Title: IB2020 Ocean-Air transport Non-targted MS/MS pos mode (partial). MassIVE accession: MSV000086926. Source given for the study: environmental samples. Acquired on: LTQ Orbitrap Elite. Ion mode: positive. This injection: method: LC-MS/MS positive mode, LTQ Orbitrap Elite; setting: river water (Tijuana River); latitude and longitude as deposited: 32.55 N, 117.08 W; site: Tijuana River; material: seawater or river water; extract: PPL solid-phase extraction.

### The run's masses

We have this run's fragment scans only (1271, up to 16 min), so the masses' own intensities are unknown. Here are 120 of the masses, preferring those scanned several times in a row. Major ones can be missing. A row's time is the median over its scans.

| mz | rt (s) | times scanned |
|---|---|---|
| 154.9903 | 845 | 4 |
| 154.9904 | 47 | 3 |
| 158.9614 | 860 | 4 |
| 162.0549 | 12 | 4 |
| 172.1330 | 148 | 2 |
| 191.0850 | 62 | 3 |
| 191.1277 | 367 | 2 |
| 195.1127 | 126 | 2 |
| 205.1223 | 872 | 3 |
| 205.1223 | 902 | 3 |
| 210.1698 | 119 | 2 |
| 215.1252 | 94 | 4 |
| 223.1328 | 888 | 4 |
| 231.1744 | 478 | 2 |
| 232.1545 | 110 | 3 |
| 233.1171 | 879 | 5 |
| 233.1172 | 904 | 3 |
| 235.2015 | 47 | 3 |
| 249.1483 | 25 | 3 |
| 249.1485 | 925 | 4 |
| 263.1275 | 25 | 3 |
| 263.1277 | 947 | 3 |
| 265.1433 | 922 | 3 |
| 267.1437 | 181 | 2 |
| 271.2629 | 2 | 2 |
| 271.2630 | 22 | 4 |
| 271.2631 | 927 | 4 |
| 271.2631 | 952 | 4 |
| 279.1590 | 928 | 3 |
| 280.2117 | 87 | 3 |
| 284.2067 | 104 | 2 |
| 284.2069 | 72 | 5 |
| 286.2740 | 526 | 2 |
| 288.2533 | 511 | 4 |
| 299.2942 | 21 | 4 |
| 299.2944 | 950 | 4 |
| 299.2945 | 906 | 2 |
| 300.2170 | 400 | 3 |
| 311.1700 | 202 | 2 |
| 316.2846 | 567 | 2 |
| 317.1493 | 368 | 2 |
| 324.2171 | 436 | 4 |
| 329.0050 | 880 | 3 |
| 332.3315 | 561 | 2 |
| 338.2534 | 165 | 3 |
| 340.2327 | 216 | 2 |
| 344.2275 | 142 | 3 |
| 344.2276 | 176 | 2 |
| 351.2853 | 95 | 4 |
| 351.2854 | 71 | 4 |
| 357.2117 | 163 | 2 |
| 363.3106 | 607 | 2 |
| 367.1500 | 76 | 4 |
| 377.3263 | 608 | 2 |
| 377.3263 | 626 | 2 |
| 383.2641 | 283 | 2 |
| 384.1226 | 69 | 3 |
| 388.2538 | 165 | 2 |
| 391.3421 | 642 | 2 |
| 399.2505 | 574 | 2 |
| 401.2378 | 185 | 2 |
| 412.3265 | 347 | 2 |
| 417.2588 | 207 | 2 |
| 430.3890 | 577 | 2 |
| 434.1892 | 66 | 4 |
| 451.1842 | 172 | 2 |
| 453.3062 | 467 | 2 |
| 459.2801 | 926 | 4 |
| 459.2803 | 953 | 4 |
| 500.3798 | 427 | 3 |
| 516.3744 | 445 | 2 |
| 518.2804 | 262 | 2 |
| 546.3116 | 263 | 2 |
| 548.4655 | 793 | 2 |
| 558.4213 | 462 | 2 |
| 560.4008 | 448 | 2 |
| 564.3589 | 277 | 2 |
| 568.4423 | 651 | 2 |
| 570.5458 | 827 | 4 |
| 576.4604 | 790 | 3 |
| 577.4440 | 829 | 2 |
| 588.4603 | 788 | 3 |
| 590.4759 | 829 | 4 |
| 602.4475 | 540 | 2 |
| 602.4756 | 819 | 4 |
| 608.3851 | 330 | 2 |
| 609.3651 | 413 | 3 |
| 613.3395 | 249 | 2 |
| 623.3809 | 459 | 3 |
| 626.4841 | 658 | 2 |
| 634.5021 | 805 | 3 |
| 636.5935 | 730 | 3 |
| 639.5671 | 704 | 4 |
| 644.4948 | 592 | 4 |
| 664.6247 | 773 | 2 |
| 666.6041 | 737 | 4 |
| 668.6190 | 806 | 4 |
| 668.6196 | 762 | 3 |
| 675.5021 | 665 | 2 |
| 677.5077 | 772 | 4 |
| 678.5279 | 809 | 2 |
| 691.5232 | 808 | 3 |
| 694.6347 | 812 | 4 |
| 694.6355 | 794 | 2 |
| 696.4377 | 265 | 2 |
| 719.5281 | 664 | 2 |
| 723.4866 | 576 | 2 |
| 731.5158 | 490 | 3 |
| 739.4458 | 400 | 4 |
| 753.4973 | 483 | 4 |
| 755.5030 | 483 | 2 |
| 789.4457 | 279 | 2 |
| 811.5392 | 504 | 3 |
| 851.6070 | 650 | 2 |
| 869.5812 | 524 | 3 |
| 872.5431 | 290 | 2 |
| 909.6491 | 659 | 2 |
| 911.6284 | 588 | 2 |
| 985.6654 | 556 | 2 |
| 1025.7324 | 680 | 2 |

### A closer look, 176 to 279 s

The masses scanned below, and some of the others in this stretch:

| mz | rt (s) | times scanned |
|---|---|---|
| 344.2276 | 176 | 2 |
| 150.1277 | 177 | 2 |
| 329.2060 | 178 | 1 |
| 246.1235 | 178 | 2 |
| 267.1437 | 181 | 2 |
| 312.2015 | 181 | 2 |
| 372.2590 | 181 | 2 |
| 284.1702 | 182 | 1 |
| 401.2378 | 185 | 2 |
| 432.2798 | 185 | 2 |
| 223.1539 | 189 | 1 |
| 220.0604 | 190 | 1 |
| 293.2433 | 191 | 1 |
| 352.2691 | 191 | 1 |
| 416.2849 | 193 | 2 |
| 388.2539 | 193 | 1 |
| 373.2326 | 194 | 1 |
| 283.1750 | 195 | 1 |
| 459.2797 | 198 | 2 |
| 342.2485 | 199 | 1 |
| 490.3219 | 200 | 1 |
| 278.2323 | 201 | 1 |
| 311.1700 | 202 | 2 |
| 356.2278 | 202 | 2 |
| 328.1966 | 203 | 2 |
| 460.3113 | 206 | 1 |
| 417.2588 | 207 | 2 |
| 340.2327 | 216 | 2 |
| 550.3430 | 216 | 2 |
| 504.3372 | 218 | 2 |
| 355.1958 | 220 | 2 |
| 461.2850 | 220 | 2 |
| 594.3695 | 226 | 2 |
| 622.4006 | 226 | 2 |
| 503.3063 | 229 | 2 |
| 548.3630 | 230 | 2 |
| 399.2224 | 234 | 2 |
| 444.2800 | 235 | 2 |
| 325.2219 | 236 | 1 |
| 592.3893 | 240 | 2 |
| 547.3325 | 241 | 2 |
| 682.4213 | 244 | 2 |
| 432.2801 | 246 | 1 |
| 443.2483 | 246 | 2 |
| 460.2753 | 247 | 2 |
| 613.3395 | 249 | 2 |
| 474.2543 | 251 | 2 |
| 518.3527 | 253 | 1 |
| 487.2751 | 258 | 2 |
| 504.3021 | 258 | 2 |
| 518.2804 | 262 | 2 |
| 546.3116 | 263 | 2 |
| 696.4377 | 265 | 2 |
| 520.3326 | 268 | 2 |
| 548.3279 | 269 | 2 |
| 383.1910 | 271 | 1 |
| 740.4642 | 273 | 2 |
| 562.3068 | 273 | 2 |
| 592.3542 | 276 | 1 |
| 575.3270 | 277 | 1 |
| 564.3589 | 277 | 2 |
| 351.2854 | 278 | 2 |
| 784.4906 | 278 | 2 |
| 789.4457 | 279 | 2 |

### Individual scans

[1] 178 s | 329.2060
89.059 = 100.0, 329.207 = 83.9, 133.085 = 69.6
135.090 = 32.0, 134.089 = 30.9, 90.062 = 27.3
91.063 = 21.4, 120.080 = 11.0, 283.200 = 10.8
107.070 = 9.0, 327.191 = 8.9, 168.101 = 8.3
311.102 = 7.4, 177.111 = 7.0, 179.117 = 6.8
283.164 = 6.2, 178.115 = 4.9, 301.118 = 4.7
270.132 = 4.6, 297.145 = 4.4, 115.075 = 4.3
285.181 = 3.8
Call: Ion formula probably C16H29N2O5+. This scan alone may not settle the call.
Peaks:
  89.059 = C4H9O2+
  107.070 = C4H11O3+
  115.075 = C6H11O2+
  120.080 = C8H10N+
  133.085 = C6H13O3+
  168.101 = C9H14NO2+
  177.111 = C8H17O4+
  179.117 = C10H15N2O+
  270.132 = C13H20NO5+ (C3H9N lost)
  283.164 = C14H23N2O4+ (C2H6O lost)
  283.200 = C15H27N2O3+ (CH2O2 lost)
  329.207 = precursor

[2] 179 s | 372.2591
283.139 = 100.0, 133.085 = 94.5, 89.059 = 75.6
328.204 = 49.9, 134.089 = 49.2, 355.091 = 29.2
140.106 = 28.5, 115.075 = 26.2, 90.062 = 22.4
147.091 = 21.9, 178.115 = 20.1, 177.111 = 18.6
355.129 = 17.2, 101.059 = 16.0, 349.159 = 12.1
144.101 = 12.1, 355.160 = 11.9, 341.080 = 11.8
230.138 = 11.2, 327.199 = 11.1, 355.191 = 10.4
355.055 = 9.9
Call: Ion formula probably C16H38NO8+. Some main peaks are unassigned, so the spectrum may be mixed.

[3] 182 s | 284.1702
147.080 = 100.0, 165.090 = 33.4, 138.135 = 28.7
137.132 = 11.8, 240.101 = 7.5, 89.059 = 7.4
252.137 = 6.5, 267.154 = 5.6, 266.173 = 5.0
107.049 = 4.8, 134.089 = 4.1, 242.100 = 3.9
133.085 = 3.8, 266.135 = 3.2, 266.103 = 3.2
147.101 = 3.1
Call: [M+NH4]+ of C11H22O7; best candidate, uncertain: COC(=O)COCCOCCOCCOCCO. This scan alone may not settle the call.
Peaks:
  89.059 = C4H9O2+
  107.049 = C7H7O+
  137.132 = C10H17+
  147.080 = C10H11O+
  165.090 = C10H13O2+
Candidates for C11H22O7 [M+NH4]+, with the chance of each:
  62% COC(=O)COCCOCCOCCOCCO
  38% none of these

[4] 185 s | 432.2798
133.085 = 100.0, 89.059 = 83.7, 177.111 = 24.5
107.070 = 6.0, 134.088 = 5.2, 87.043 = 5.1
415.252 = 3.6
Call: Likely Nonaethylene glycol, OCCOCCOCCOCCOCCOCCOCCOCCOCCO (C18H38O10, [M+NH4]+).
Peaks:
  87.043 = C4H7O2+
  89.059 = C4H9O2+
  107.070 = C4H11O3+
  133.085 = C6H13O3+
  177.111 = C8H17O4+
Candidates for C18H38O10 [M+NH4]+, with the chance of each:
  88% Nonaethylene glycol, OCCOCCOCCOCCOCCOCCOCCOCCOCCO
  12% none of these

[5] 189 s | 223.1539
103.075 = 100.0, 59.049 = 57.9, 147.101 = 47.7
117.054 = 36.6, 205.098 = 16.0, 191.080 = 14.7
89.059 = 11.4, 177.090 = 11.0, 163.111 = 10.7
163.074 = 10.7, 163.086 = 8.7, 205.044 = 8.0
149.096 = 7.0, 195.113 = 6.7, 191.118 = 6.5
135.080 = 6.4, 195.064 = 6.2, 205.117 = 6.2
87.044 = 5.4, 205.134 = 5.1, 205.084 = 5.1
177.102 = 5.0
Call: Ranked ion formulas (unconfirmed): C10H23O5+ 0.67. If right, neutral C10H22O5, [M+H]+. Assuming C10H23O5+: assigned ions: 147.101 C7H15O3+, 135.080 C9H11O+, 117.054 C5H9O3+, 103.075 C5H11O2+, 89.059 C4H9O2+, 87.044 C4H7O2+, 59.049 C3H7O+. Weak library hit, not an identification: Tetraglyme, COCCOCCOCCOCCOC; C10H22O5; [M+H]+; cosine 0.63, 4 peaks.

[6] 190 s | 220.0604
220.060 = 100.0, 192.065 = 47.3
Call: Likely formula C11H9NO4 ([M+H]+, ion C11H10NO4+). Likely class: Quinolines and derivatives.
Peaks:
  192.065 = C10H10NO3+ (CO lost)
  220.060 = precursor
Candidates for C11H9NO4 [M+H]+, with the chance of each:
  42% 4-hydroxy-8-methoxyquinoline-2-carboxylic acid, COc1cccc2c(O)cc(C(=O)O)nc12
  4% COc1cc(C(=O)O)nc2c(O)cccc12
  4% 7-Methoxy-4-oxo-1,4-dihydroquinoline-2-carboxylic acid, COc1ccc2c(=O)cc(C(=O)O)[nH]c2c1
  3% 6-Methoxykynurenic acid, COc1ccc2[nH]c(C(=O)O)cc(=O)c2c1
  47% none of these

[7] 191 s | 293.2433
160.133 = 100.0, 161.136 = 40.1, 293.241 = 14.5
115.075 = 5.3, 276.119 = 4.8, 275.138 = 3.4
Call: [M+H]+ of C14H32N2O4; best candidate, uncertain: Edetol, CC(O)CN(CCN(CC(C)O)CC(C)O)CC(C)O. This scan alone may not settle the call.
Peaks:
  115.075 = C6H11O2+
  160.133 = C8H18NO2+
  293.241 = precursor
Candidates for C14H32N2O4 [M+H]+, with the chance of each:
  66% Edetol, CC(O)CN(CCN(CC(C)O)CC(C)O)CC(C)O
  34% none of these

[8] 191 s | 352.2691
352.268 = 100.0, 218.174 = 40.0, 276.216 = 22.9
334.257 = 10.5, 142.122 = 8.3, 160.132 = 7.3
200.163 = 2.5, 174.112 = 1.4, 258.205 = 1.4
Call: Likely formula C17H37NO6 ([M+H]+, ion C17H38NO6+).
Peaks:
  142.122 = C8H16NO+
  160.132 = C8H18NO2+
  218.174 = C11H24NO3+
  276.216 = C14H30NO4+ (C3H8O2 lost)
  334.257 = C17H36NO5+ (H2O lost)
  352.268 = precursor

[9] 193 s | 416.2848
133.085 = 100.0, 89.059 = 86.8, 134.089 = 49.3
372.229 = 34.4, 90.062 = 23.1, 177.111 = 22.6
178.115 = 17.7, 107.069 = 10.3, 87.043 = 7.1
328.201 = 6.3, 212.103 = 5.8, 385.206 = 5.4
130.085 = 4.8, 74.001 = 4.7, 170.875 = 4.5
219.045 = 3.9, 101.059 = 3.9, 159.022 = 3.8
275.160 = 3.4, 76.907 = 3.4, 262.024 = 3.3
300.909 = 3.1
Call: Likely formula C18H38O9 ([M+NH4]+, ion C18H42NO9+).
Peaks:
  87.043 = C4H7O2+
  89.059 = C4H9O2+
  107.069 = C4H11O3+
  133.085 = C6H13O3+
  177.111 = C8H17O4+
Candidates for C18H38O9 [M+NH4]+, with the chance of each:
  48% 3,6,9,12,15,18,21,24-octaoxahexacosan-1-ol, CCOCCOCCOCCOCCOCCOCCOCCOCCO
  6% OCCOCCOCCOCCCCOCCOCCOCCOCCO
  46% none of these

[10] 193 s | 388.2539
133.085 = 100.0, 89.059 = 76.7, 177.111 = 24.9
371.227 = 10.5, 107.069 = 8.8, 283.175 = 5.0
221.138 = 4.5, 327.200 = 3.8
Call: Likely Octaethylene glycol, OCCOCCOCCOCCOCCOCCOCCOCCO (C16H34O9, [M+NH4]+).
Peaks:
  89.059 = C4H9O2+
  107.069 = C4H11O3+
  133.085 = C6H13O3+
  177.111 = C8H17O4+
  371.227 = C16H35O9+ (NH3 lost)
Candidates for C16H34O9 [M+NH4]+, with the chance of each:
  89% Octaethylene glycol, OCCOCCOCCOCCOCCOCCOCCOCCO
  11% none of these

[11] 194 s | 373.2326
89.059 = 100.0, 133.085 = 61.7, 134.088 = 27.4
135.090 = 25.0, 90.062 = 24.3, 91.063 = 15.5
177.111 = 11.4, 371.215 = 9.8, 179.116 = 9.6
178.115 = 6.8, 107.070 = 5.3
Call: Fragments with one fitting formula: 133.085 C6H13O3+, 107.070 C4H11O3+, 89.059 C4H9O2+. Often a marker: 133.085 (polyethylene glycol unit), 89.059 (polyethylene glycol unit); isomers are possible. Ranked ion formulas (unconfirmed): C18H33N2O6+ 0.13. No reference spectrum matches.

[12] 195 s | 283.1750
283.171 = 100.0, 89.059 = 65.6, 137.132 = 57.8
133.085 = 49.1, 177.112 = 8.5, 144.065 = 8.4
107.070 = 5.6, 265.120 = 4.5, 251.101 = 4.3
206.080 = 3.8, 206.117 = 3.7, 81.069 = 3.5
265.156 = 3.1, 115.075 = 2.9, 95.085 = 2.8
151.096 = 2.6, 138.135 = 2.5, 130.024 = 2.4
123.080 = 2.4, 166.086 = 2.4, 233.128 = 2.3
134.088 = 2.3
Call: Ranked ion formulas (unconfirmed): C12H27O7+ 0.71. If right, neutral C12H26O7, [M+H]+. Assuming C12H27O7+: assigned product ions: 177.112 C8H17O4+, 137.132 C10H17+, 133.085 C6H13O3+, 115.075 C6H11O2+, 107.070 C4H11O3+, 95.085 C7H11+, 89.059 C4H9O2+, 81.069 C6H9+. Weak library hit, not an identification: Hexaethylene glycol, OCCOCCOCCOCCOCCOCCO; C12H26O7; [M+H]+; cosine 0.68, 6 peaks. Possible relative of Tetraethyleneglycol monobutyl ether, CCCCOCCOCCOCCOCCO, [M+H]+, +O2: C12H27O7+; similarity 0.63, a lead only.

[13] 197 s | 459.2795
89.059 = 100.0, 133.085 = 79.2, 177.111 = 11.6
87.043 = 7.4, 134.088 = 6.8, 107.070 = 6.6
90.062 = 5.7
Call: [M+H]+ of C20H42O11; best candidate, uncertain: decaethylene glycol, OCCOCCOCCOCCOCCOCCOCCOCCOCCOCCO. Likely class: Organooxygen compounds.
Peaks:
  87.043 = C4H7O2+
  89.059 = C4H9O2+
  107.070 = C4H11O3+
  133.085 = C6H13O3+
  177.111 = C8H17O4+
Candidates for C20H42O11 [M+H]+, with the chance of each:
  70% decaethylene glycol, OCCOCCOCCOCCOCCOCCOCCOCCOCCOCCO
  30% none of these

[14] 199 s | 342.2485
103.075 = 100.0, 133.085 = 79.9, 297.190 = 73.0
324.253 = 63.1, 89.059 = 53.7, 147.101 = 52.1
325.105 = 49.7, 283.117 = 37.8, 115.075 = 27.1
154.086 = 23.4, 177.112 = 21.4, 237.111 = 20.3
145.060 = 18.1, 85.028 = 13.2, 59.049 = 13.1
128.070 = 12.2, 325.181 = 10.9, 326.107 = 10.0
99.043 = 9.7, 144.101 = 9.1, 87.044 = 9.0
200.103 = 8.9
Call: Ion formula probably C15H36NO7+. This scan alone may not settle the call.
Peaks:
  59.049 = C3H7O+
  85.028 = C4H5O2+
  87.044 = C4H7O2+
  89.059 = C4H9O2+
  99.043 = C5H7O2+
  103.075 = C5H11O2+
  115.075 = C6H11O2+
  133.085 = C6H13O3+
  147.101 = C7H15O3+
  154.086 = C8H12NO2+
  177.112 = C8H17O4+
  297.190 = C13H29O7+ (C2H7N lost)

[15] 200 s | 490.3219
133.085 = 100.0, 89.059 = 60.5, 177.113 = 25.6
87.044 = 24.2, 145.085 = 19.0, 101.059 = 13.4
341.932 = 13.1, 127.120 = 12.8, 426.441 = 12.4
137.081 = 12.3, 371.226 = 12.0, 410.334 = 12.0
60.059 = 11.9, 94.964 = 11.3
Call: Likely formula C21H44O11 ([M+NH4]+, ion C21H48NO11+). Likely class: Organooxygen compounds.
Peaks:
  87.044 = C4H7O2+
  89.059 = C4H9O2+
  101.059 = C5H9O2+
  133.085 = C6H13O3+
  137.081 = C5H13O4+
  145.085 = C7H13O3+
  371.226 = C16H35O9+

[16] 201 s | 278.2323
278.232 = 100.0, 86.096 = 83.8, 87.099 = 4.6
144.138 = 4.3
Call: Ion formula probably C14H32NO4+.
Peaks:
  86.096 = C5H12N+
  144.138 = C8H18NO+
  278.232 = precursor

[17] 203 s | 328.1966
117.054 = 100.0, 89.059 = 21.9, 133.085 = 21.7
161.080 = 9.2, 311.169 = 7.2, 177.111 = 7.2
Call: Likely COC(=O)COCCOCCOCCOCCOCCO (C13H26O8, [M+NH4]+). Likely class: Carboxylic acids and derivatives.
Peaks:
  89.059 = C4H9O2+
  117.054 = C5H9O3+
  133.085 = C6H13O3+
  161.080 = C7H13O4+
  177.111 = C8H17O4+
  311.169 = C13H27O8+ (NH3 lost)
Candidates for C13H26O8 [M+NH4]+, with the chance of each:
  73% COC(=O)COCCOCCOCCOCCOCCO
  27% none of these

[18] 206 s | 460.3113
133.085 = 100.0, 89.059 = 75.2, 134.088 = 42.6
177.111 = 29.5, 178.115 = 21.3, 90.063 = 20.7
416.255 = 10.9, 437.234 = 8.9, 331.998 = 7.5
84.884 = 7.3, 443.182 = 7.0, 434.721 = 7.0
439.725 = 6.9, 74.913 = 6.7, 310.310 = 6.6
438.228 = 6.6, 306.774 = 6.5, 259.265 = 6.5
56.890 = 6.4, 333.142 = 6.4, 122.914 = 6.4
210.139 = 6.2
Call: Likely formula C20H42O10 ([M+NH4]+, ion C20H46NO10+). Likely class: Organooxygen compounds. This scan alone may not settle the call.
Peaks:
  89.059 = C4H9O2+
  133.085 = C6H13O3+
  177.111 = C8H17O4+
Candidates for C20H42O10 [M+NH4]+, with the chance of each:
  26% OCCOCCOCCOCCOCCCCOCCOCCOCCOCCO
  7% PEG-10EO, CCOCCOCCOCCOCCOCCOCCOCCOCCOCCO
  67% none of these

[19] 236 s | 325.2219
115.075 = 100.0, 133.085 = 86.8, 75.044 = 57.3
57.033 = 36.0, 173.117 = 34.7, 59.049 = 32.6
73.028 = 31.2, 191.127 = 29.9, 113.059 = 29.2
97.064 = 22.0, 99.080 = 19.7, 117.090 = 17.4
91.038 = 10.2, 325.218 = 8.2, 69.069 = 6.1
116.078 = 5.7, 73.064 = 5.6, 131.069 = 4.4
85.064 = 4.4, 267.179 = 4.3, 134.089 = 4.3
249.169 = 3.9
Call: Likely formula C15H32O7 ([M+H]+, ion C15H33O7+).
Peaks:
  57.033 = C3H5O+
  59.049 = C3H7O+
  69.069 = C5H9+
  73.028 = C3H5O2+
  73.064 = C4H9O+
  75.044 = C3H7O2+
  85.064 = C5H9O+
  91.038 = C3H7O3+
  97.064 = C6H9O+
  99.080 = C6H11O+
  113.059 = C6H9O2+
  115.075 = C6H11O2+
  117.090 = C6H13O2+
  131.069 = C6H11O3+
  133.085 = C6H13O3+
  173.117 = C9H17O3+
  191.127 = C9H19O4+
  267.179 = C12H27O6+ (C3H6O lost)
  325.218 = precursor
Candidates for C15H32O7 [M+H]+, with the chance of each:
  12% CC(O)COCC(COCC(C)OCC(C)O)OCC(C)O
  5% CC(O)COC(C)COCC(O)COC(C)COC(C)CO
  83% none of these

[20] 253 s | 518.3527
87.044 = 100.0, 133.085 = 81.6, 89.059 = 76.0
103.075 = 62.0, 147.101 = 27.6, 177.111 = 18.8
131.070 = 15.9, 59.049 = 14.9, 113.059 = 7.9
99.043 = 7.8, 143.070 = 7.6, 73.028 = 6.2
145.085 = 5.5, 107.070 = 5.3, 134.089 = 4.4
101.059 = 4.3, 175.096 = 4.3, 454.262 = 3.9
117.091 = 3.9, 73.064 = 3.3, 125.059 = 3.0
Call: Likely formula C23H48O11 ([M+NH4]+, ion C23H52NO11+).
Peaks:
  59.049 = C3H7O+
  73.028 = C3H5O2+
  87.044 = C4H7O2+
  89.059 = C4H9O2+
  99.043 = C5H7O2+
  101.059 = C5H9O2+
  103.075 = C5H11O2+
  107.070 = C4H11O3+
  113.059 = C6H9O2+
  131.070 = C6H11O3+
  133.085 = C6H13O3+
  143.070 = C7H11O3+
  145.085 = C7H13O3+
  147.101 = C7H15O3+
  175.096 = C8H15O4+
  177.111 = C8H17O4+

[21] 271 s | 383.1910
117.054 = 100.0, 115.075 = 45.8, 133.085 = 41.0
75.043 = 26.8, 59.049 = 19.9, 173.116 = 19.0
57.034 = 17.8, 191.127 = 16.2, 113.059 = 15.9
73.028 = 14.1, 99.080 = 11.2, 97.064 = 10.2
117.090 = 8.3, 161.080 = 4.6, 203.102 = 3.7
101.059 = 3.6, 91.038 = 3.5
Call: Likely formula C16H30O10 ([M+H]+, ion C16H31O10+).
Peaks:
  57.034 = C3H5O+
  59.049 = C3H7O+
  73.028 = C3H5O2+
  75.043 = C3H7O2+
  97.064 = C6H9O+
  99.080 = C6H11O+
  113.059 = C6H9O2+
  115.075 = C6H11O2+
  117.054 = C5H9O3+
  117.090 = C6H13O2+
  133.085 = C6H13O3+
  161.080 = C7H13O4+
  173.116 = C9H17O3+
  191.127 = C9H19O4+

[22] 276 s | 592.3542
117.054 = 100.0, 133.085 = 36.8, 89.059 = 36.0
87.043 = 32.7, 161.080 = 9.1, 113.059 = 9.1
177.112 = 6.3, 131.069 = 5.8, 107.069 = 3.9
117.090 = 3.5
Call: Likely COC(=O)COCCOCCOCCOCCOCCOCCOCCOCCOCCOCCOCCO (C25H50O14, [M+NH4]+).
Peaks:
  87.043 = C4H7O2+
  89.059 = C4H9O2+
  113.059 = C6H9O2+
  117.054 = C5H9O3+
  131.069 = C6H11O3+
  133.085 = C6H13O3+
  161.080 = C7H13O4+
  177.112 = C8H17O4+
Candidates for C25H50O14 [M+NH4]+, with the chance of each:
  73% COC(=O)COCCOCCOCCOCCOCCOCCOCCOCCOCCOCCOCCO
  27% none of these

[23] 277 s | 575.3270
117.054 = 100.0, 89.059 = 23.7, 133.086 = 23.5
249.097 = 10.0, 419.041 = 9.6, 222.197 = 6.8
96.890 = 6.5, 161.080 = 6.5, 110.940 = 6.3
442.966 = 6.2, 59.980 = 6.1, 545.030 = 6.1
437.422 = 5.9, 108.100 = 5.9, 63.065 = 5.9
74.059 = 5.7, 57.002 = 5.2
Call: Appears at about the same time as scan 22, and the two masses fit one molecule, C25H50O14, as [M+NH4]+ there and [M+H]+ here. That would make the ion C25H51O14+.
Peaks:
  89.059 = C4H9O2+
  117.054 = C5H9O3+
  133.086 = C6H13O3+
  161.080 = C7H13O4+

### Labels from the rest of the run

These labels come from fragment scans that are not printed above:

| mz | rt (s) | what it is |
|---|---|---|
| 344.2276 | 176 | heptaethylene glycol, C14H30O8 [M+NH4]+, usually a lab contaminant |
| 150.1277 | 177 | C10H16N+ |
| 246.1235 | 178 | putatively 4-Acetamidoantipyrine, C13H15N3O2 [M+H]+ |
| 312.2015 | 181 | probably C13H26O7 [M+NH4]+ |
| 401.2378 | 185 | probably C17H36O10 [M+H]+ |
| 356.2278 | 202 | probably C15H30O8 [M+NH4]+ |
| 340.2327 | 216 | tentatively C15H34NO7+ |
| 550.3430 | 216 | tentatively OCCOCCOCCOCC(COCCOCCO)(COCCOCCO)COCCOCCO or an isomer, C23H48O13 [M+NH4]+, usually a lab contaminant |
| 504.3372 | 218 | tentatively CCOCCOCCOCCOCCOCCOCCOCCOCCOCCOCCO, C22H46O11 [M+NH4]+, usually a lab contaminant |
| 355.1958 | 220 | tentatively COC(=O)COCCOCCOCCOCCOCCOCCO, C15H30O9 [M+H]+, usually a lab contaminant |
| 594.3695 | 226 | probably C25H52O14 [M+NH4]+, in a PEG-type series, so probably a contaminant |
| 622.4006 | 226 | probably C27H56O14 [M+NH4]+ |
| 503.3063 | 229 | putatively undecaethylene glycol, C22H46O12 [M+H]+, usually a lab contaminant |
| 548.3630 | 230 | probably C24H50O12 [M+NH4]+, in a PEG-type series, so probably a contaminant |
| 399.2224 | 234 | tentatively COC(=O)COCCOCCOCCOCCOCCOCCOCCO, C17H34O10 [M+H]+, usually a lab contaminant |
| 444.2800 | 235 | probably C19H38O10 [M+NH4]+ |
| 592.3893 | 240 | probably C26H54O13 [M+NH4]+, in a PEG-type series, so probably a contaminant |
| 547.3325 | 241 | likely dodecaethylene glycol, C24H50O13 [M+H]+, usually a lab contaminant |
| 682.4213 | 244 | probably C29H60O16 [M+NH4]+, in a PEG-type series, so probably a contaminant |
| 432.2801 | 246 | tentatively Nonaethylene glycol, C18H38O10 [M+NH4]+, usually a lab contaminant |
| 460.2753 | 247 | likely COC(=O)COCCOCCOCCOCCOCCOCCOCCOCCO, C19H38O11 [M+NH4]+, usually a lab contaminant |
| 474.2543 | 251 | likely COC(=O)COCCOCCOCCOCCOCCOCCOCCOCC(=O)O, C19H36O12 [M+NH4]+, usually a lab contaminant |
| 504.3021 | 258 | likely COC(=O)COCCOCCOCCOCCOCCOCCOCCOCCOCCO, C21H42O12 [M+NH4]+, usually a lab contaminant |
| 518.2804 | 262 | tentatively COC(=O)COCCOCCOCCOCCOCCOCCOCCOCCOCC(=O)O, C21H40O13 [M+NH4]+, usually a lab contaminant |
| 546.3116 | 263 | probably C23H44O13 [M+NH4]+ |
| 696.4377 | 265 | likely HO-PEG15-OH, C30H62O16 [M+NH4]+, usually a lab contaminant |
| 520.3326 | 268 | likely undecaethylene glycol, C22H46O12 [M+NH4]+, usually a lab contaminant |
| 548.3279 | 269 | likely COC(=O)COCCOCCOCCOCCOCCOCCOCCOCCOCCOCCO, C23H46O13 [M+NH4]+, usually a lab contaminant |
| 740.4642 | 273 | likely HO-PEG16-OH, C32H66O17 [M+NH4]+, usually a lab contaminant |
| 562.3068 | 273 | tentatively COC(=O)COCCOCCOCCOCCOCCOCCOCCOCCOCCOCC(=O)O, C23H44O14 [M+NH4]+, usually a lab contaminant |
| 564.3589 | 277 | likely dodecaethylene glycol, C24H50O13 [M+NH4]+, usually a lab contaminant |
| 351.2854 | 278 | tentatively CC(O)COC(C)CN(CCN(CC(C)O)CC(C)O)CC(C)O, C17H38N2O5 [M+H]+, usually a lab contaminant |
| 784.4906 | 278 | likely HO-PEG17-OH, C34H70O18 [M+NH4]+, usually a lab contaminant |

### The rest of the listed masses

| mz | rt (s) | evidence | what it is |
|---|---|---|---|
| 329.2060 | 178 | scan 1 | tentatively C16H29N2O5+ |
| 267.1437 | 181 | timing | probably [M+H]+ of the molecule that gives 284.1702 (tentatively COC(=O)COCCOCCOCCOCCO), usually a lab contaminant |
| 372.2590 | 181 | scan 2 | tentatively C16H38NO8+ (the spectrum may be mixed), in a PEG-type series, so probably a contaminant |
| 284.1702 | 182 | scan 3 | tentatively COC(=O)COCCOCCOCCOCCO, C11H22O7 [M+NH4]+, usually a lab contaminant |
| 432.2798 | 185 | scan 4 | likely Nonaethylene glycol, C18H38O10 [M+NH4]+, usually a lab contaminant |
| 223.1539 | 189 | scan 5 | unassigned |
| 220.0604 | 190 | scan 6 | probably C11H9NO4 [M+H]+ |
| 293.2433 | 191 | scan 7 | tentatively Edetol, C14H32N2O4 [M+H]+, usually a lab contaminant |
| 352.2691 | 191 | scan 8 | probably C17H37NO6 [M+H]+ |
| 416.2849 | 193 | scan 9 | probably C18H38O9 [M+NH4]+, in a PEG-type series, so probably a contaminant |
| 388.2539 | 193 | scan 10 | likely Octaethylene glycol, C16H34O9 [M+NH4]+, usually a lab contaminant |
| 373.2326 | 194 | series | likely a PEG-type polymer or detergent, one of a series 44.026 Da apart in neutral mass |
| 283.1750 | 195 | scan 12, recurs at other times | unassigned (perhaps background, or a peak's tail) |
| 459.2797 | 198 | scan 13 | tentatively decaethylene glycol, C20H42O11 [M+H]+, usually a lab contaminant |
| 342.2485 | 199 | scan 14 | tentatively C15H36NO7+ |
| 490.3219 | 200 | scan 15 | probably C21H44O11 [M+NH4]+ |
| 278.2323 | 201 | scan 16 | tentatively C14H32NO4+ |
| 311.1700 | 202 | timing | probably [M+H]+ of the molecule that gives 328.1966 (likely COC(=O)COCCOCCOCCOCCOCCO), usually a lab contaminant |
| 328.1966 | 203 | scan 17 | likely COC(=O)COCCOCCOCCOCCOCCO, C13H26O8 [M+NH4]+, usually a lab contaminant |
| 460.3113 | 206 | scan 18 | probably C20H42O10 [M+NH4]+, in a PEG-type series, so probably a contaminant |
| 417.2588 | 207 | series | likely a PEG-type polymer or detergent, one of a series 44.026 Da apart in neutral mass |
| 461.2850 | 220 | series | likely a PEG-type polymer or detergent, one of a series 44.026 Da apart in neutral mass |
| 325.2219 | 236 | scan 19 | probably C15H32O7 [M+H]+ |
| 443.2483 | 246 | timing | probably [M+H]+ of the molecule that gives 460.2753 (likely COC(=O)COCCOCCOCCOCCOCCOCCOCCOCCO), usually a lab contaminant |
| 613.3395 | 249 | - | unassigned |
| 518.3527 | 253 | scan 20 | probably C23H48O11 [M+NH4]+ |
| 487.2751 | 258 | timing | probably [M+H]+ of the molecule that gives 504.3021 (likely COC(=O)COCCOCCOCCOCCOCCOCCOCCOCCOCCO), usually a lab contaminant |
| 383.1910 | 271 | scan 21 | probably C16H30O10 [M+H]+ |
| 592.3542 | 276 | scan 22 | likely COC(=O)COCCOCCOCCOCCOCCOCCOCCOCCOCCOCCOCCO, C25H50O14 [M+NH4]+, usually a lab contaminant |
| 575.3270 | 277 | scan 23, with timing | probably [M+H]+ of the molecule that gives 592.3542 (likely COC(=O)COCCOCCOCCOCCOCCOCCOCCOCCOCCOCCOCCO), usually a lab contaminant |
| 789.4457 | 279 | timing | probably [M+Na]+ of the molecule that gives 784.4906 (likely HO-PEG17-OH), usually a lab contaminant |

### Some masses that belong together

- At 182 s, 2 masses probably come from one molecule, tentatively COC(=O)COCCOCCOCCOCCO (C11H22O7), usually a lab contaminant: 284.1702 [M+NH4]+ and 267.1437 [M+H]+.
- At 203 s, 2 masses probably come from one molecule, likely COC(=O)COCCOCCOCCOCCOCCO (C13H26O8), usually a lab contaminant: 328.1966 [M+NH4]+ and 311.1700 [M+H]+.
- At 247 s, 2 masses probably come from one molecule, likely COC(=O)COCCOCCOCCOCCOCCOCCOCCOCCO (C19H38O11), usually a lab contaminant: 460.2753 [M+NH4]+ and 443.2483 [M+H]+.
- At 258 s, 2 masses probably come from one molecule, likely COC(=O)COCCOCCOCCOCCOCCOCCOCCOCCOCCO (C21H42O12), usually a lab contaminant: 504.3021 [M+NH4]+ and 487.2751 [M+H]+.
- At 276 s, 2 masses probably come from one molecule, likely COC(=O)COCCOCCOCCOCCOCCOCCOCCOCCOCCOCCOCCO (C25H50O14), usually a lab contaminant: 592.3542 [M+NH4]+ and 575.3270 [M+H]+.
- At 278 s, 2 masses probably come from one molecule, likely HO-PEG17-OH (C34H70O18), usually a lab contaminant: 784.4906 [M+NH4]+ and 789.4457 [M+Na]+.